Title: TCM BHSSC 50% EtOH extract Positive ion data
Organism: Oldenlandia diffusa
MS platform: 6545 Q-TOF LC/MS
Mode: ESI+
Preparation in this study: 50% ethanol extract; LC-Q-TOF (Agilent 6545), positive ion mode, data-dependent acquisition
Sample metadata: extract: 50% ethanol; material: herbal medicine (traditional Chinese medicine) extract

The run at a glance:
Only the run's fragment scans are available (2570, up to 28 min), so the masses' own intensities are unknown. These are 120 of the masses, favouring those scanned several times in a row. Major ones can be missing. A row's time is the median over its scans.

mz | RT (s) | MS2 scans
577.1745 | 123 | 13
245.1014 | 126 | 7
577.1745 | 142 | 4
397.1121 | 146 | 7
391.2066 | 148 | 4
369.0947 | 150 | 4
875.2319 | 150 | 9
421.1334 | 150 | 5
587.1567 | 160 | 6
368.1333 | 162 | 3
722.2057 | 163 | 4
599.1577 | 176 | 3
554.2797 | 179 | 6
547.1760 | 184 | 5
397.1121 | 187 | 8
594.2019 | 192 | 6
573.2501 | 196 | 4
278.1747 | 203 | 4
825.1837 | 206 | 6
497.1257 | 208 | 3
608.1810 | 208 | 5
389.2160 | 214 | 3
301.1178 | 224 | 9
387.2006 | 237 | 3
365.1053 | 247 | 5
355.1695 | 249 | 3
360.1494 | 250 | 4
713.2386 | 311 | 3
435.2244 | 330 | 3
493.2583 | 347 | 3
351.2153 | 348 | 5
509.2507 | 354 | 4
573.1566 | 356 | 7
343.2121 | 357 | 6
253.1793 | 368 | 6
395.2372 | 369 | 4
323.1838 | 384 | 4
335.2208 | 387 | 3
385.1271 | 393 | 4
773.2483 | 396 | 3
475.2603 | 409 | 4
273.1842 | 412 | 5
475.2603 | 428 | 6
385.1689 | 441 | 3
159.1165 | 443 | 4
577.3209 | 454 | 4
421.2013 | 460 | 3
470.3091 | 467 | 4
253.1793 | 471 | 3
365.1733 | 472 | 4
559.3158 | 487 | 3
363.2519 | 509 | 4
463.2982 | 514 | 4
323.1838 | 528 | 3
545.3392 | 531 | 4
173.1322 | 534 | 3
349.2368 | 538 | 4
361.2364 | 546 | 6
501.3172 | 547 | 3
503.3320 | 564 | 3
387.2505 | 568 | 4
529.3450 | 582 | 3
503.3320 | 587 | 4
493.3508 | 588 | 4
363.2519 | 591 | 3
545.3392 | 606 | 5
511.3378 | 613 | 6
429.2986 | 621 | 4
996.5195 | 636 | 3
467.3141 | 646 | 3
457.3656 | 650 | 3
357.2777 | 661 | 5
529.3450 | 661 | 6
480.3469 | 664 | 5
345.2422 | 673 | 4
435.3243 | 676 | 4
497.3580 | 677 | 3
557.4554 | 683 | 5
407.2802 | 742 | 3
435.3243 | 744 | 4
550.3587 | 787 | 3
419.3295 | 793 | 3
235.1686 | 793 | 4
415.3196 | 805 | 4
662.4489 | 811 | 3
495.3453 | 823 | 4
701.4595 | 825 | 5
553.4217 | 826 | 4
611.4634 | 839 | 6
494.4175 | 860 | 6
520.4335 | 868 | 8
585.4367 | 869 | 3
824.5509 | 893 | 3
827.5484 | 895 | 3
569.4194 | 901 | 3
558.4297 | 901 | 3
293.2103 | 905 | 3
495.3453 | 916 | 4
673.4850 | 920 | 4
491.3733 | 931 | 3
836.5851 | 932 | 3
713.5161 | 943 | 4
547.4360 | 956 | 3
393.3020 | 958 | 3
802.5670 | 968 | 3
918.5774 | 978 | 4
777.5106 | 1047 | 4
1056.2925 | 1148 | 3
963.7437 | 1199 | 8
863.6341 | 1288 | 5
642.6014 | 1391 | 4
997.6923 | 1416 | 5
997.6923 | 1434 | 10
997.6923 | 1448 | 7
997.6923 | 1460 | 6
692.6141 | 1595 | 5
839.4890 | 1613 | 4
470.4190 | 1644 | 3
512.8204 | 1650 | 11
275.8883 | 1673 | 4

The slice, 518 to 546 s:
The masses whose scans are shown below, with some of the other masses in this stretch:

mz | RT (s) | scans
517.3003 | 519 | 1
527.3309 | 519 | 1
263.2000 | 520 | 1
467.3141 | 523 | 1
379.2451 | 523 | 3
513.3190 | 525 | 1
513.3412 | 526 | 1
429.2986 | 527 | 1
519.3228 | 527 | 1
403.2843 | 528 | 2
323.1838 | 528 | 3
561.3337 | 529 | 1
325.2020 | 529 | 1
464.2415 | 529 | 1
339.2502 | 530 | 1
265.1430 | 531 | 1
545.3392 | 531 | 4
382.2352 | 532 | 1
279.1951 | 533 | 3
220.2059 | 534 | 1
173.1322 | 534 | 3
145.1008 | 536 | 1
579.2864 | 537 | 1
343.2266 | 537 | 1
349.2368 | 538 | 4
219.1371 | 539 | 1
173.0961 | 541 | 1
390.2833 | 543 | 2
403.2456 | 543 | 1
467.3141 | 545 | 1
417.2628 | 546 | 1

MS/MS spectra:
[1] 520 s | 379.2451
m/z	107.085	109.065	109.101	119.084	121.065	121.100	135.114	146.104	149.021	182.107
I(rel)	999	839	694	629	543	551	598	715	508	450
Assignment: Ion formula probably C22H35O5+. (p = 0.57).
Annotated peaks:
107.085 C8H11+
109.065 C7H9O+
109.101 C8H13+
119.084 C9H11+
121.065 C8H9O+
121.100 C9H13+
149.021 C8H5O3+

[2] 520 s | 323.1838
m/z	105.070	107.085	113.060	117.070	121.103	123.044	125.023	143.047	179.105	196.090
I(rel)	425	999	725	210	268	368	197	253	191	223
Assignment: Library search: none. No confident formula. By mass alone: 117.070 C9H9+, 107.085 C8H11+, 105.070 C8H9+.

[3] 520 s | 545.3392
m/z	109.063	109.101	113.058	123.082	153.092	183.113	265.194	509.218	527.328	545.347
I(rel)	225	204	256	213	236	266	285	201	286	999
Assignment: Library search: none. Candidate ion formulas, none certain: C27H49N2O9+ 0.11. Mass differences fit H2O to 527.328. By mass alone: 153.092 C9H13O2+, 109.101 C8H13+.

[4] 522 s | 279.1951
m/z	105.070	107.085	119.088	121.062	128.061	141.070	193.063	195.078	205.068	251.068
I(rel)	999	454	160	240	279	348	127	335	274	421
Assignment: Ion formula probably C17H27O3+. (p = 0.68).
Annotated peaks:
105.070 C8H9+
107.085 C8H11+
141.070 C11H9+
Chance of each structure for C17H26O3 [M+H]+:
CC(=O)OCC1C(C=O)=CCC2C(C)(C)CCCC12C 14%
CC(=O)OC1OCC2C1=CCC1C(C)(C)CCCC21C 7%
something else 79%

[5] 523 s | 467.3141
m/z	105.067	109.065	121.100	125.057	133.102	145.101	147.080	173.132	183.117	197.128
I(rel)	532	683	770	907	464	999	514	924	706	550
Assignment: Ion formula probably C30H43O4+. (p = 0.81). Class: Prenol lipids.
Annotated peaks:
109.065 C7H9O+
121.100 C9H13+
133.102 C10H13+
145.101 C11H13+
147.080 C10H11O+
173.132 C13H17+
183.117 C14H15+

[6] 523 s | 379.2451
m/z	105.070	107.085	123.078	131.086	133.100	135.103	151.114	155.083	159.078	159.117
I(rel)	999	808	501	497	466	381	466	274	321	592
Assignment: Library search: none. No confident formula. By mass alone: 159.117 C12H15+, 133.100 C10H13+, 131.086 C10H11+, 105.070 C8H9+.

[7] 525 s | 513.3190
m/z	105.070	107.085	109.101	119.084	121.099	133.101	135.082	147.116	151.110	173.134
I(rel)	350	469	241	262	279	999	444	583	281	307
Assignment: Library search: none. No confident formula. By mass alone: 133.101 C10H13+, 109.101 C8H13+, 105.070 C8H9+.

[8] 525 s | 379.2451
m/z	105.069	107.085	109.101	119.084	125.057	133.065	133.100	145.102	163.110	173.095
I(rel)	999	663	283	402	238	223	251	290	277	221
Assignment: Ion formula probably C22H35O5+. (p = 0.57).
Annotated peaks:
105.069 C8H9+
107.085 C8H11+
109.101 C8H13+
119.084 C9H11+
133.065 C9H9O+
133.100 C10H13+
145.102 C11H13+
163.110 C11H15O+
173.095 C12H13O+

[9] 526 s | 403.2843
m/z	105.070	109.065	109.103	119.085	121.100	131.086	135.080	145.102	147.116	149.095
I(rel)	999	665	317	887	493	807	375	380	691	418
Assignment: The ion is C25H39O4+. (p = 0.96).
Annotated peaks:
105.070 C8H9+
109.065 C7H9O+
119.085 C9H11+
121.100 C9H13+
131.086 C10H11+
135.080 C9H11O+
145.102 C11H13+
147.116 C11H15+
149.095 C10H13O+

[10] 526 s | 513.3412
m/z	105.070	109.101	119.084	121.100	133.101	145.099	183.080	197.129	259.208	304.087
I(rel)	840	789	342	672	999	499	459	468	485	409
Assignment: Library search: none. No confident formula. By mass alone: 133.101 C10H13+, 109.101 C8H13+, 105.070 C8H9+.

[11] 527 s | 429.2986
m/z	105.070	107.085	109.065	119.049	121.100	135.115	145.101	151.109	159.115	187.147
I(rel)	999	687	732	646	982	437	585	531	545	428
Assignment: Ion formula probably C27H41O4+. This spectrum alone may not be enough to confirm it. (p = 0.56).
Annotated peaks:
105.070 C8H9+
107.085 C8H11+
109.065 C7H9O+
119.049 C8H7O+
121.100 C9H13+
145.101 C11H13+
187.147 C14H19+

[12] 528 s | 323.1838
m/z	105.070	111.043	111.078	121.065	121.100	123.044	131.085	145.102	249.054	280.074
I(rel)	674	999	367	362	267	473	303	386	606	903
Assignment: Ion formula probably C18H27O5+. (p = 0.54).
Annotated peaks:
105.070 C8H9+
111.043 C6H7O2+
121.065 C8H9O+
121.100 C9H13+
123.044 C7H7O2+
131.085 C10H11+
145.102 C11H13+

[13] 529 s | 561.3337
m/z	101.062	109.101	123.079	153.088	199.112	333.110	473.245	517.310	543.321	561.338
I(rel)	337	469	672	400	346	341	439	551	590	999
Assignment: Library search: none. No confident formula. Mass differences fit H2O to 543.321. By mass alone: 109.101 C8H13+.

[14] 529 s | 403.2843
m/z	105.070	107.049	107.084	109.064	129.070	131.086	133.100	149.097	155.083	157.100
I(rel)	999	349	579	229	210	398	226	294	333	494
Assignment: Ion formula probably C25H39O4+. (p = 0.66).
Annotated peaks:
105.070 C8H9+
107.049 C7H7O+
107.084 C8H11+
109.064 C7H9O+
129.070 C10H9+
131.086 C10H11+
133.100 C10H13+
149.097 C10H13O+
157.100 C12H13+

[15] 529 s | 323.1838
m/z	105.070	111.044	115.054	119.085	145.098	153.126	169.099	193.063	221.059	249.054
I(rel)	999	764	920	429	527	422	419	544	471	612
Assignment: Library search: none. No confident formula. By mass alone: 119.085 C9H11+, 115.054 C9H7+, 105.070 C8H9+.

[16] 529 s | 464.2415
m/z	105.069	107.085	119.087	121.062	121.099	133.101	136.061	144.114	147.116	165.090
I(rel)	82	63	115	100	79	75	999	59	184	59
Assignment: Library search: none. No confident formula. By mass alone: 133.101 C10H13+, 105.069 C8H9+.

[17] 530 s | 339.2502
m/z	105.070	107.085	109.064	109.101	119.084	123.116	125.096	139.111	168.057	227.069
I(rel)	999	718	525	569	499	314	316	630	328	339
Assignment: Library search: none. No confident formula. By mass alone: 123.116 C9H15+, 109.101 C8H13+, 105.070 C8H9+.

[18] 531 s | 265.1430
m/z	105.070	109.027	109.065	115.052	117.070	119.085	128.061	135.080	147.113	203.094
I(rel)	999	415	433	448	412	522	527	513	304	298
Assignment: C15H21O4+; most likely C15H20O4 as [M+H]+. No structure assigned. (p = 0.79).
Annotated peaks:
105.070 C8H9+
109.027 C6H5O2+
109.065 C7H9O+
117.070 C9H9+
119.085 C9H11+
135.080 C9H11O+

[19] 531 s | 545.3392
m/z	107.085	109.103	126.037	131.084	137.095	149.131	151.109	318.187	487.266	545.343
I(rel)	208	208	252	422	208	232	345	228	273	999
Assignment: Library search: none. No confident formula.

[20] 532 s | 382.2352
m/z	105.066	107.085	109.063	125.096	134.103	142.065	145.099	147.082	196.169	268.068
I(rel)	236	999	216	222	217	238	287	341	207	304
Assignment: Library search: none. No confident formula. By mass alone: 142.065 C10H8N+, 107.085 C8H11+.

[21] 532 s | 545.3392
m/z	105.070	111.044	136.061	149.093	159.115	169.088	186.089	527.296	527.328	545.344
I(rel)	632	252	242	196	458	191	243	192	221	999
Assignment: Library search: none. No confident formula. Mass differences fit H2O to 527.328. By mass alone: 105.070 C8H9+.

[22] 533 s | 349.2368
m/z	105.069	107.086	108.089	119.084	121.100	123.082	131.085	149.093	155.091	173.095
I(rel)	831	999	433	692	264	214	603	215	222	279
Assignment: C21H33O4+; most likely C21H32O4 as [M+H]+. No structure assigned. (p = 0.72).
Annotated peaks:
105.069 C8H9+
107.086 C8H11+
119.084 C9H11+
121.100 C9H13+
131.085 C10H11+
173.095 C12H13O+

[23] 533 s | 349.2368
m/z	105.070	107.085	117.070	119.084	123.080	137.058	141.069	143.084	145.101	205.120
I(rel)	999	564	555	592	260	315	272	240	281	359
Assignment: C21H33O4+; most likely C21H32O4 as [M+H]+. No structure assigned. (p = 0.71).
Annotated peaks:
105.070 C8H9+
107.085 C8H11+
117.070 C9H9+
119.084 C9H11+
123.080 C8H11O+
137.058 C8H9O2+
141.069 C11H9+
143.084 C11H11+
145.101 C11H13+
205.120 C13H17O2+
Chance of each structure for C21H32O4 [M+H]+:
Cuniculene 6A, C=C(C=CC(C)C(O)CC(O)CC(=C)CC)CC=CC(=C)CC(=O)O 6%
Protomycinolide IV, CCC1OC(=O)C=CC(C)C(O)C(C)CC(C)C(=O)C=CC=CC1C 6%
something else 88%

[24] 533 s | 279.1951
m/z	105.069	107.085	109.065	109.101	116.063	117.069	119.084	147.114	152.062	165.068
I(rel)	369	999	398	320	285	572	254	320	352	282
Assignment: The ion is C17H27O3+. (p = 0.92).
Annotated peaks:
105.069 C8H9+
107.085 C8H11+
109.065 C7H9O+
109.101 C8H13+
117.069 C9H9+
119.084 C9H11+

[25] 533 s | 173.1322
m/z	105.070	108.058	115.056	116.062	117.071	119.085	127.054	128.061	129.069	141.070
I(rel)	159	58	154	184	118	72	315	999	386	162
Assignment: The ion is C13H17+.

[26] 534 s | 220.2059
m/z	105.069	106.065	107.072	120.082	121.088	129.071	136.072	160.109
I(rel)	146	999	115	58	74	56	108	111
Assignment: The ion is C15H26N+. (p = 0.97).
Annotated peaks:
105.069 C8H9+
106.065 C7H8N+

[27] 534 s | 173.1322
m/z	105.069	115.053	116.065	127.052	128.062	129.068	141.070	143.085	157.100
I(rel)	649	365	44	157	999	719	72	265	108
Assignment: The ion is C13H17+. (p = 0.98).
Annotated peaks:
105.069 C8H9+ loss of C5H8
115.053 C9H7+ loss of C4H10
129.068 C10H9+ loss of C3H8
143.085 C11H11+ loss of C2H6
157.100 C12H13+ loss of CH4

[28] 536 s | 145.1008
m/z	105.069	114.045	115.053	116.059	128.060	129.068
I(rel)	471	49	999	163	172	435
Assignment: The ion is C11H13+. (p = 1.00).
Annotated peaks:
105.069 C8H9+ loss of C3H4
115.053 C9H7+ loss of C2H6
129.068 C10H9+ loss of CH4

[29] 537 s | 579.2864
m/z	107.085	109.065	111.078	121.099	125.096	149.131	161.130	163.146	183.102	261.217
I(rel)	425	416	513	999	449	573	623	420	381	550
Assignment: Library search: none. No confident formula. By mass alone: 107.085 C8H11+.

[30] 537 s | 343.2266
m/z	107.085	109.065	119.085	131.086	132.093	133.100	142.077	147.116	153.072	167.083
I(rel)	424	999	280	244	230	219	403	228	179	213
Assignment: The ion is C22H31O3+. (p = 0.97).
Annotated peaks:
107.085 C8H11+
109.065 C7H9O+
119.085 C9H11+
131.086 C10H11+
133.100 C10H13+
147.116 C11H15+

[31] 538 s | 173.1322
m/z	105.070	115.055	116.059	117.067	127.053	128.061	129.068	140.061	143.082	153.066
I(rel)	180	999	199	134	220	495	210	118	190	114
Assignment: The ion is C13H17+. A better scan would help confirm this. Much of the strong signal is not assigned to this ion.

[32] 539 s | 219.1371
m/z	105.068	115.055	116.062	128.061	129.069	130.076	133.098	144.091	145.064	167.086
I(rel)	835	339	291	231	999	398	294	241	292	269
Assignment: The ion is C14H19O2+. (p = 0.99).
Annotated peaks:
105.068 C8H9+
115.055 C9H7+
129.069 C10H9+ loss of C4H10O2
145.064 C10H9O+ loss of C4H10O
167.086 C13H11+
Chance of each structure for C14H18O2 [M+H]+:
3-acetyl-6,10-dimethylspiro[4.5]deca-3,9-dien-8-one, CC(=O)C1=CC2(CC1)C(C)=CC(=O)CC2C 19%
Pterosin B, Cc1cc2c(c(C)c1CCO)C(=O)C(C)C2 7%
CC(=O)C1=CC2(C)C(=CC(=O)CC2C)CC1 4%
something else 70%

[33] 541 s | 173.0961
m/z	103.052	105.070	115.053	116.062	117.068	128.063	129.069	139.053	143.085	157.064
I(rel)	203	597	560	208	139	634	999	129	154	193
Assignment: The ion is C12H13O+. (p = 0.99).
Annotated peaks:
105.070 C8H9+ loss of C4H4O
115.053 C9H7+ loss of C3H6O
117.068 C9H9+ loss of C3H4O
129.069 C10H9+ loss of C2H4O
139.053 C11H7+
143.085 C11H11+ loss of CH2O
157.064 C11H9O+ loss of CH4

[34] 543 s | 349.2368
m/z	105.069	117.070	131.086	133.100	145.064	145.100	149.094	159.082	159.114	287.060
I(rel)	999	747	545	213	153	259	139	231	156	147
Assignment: C21H33O4+; most likely C21H32O4 as [M+H]+. No structure assigned. (p = 0.79).
Annotated peaks:
105.069 C8H9+
117.070 C9H9+
131.086 C10H11+
133.100 C10H13+
145.064 C10H9O+
145.100 C11H13+

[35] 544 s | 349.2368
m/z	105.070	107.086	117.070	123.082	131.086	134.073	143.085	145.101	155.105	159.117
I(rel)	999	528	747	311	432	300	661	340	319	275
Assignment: C21H33O4+; most likely C21H32O4 as [M+H]+. No structure assigned. (p = 0.83).
Annotated peaks:
105.070 C8H9+
107.086 C8H11+
117.070 C9H9+
131.086 C10H11+
143.085 C11H11+
145.101 C11H13+
155.105 C9H15O2+
159.117 C12H15+

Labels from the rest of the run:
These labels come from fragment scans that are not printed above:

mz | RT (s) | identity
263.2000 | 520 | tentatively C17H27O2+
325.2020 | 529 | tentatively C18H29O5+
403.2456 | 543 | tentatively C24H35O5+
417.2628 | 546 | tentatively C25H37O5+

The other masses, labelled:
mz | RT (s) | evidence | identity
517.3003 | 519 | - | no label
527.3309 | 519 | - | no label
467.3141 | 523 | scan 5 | tentatively C30H43O4+
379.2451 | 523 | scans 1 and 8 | tentatively C22H35O5+
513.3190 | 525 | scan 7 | no label
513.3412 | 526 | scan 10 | no label
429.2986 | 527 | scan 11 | tentatively C27H41O4+
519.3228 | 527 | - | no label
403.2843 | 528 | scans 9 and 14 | C25H39O4+
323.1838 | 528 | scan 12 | tentatively C18H27O5+
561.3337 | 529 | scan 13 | no label
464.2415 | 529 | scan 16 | no label
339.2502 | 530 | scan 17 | no label
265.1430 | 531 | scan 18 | probably C15H20O4 [M+H]+
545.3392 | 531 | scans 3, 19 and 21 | no label
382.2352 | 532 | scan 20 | no label
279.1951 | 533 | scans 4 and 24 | tentatively C17H27O3+
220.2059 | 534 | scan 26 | C15H26N+
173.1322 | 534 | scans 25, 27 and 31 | probably C13H17+
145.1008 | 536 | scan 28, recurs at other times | C11H13+ (perhaps background, or a peak's tail)
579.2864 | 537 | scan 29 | no label
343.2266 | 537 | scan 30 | C22H31O3+
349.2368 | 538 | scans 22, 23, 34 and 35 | probably C21H32O4 [M+H]+
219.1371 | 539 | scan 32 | C14H19O2+
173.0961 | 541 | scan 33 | C12H13O+
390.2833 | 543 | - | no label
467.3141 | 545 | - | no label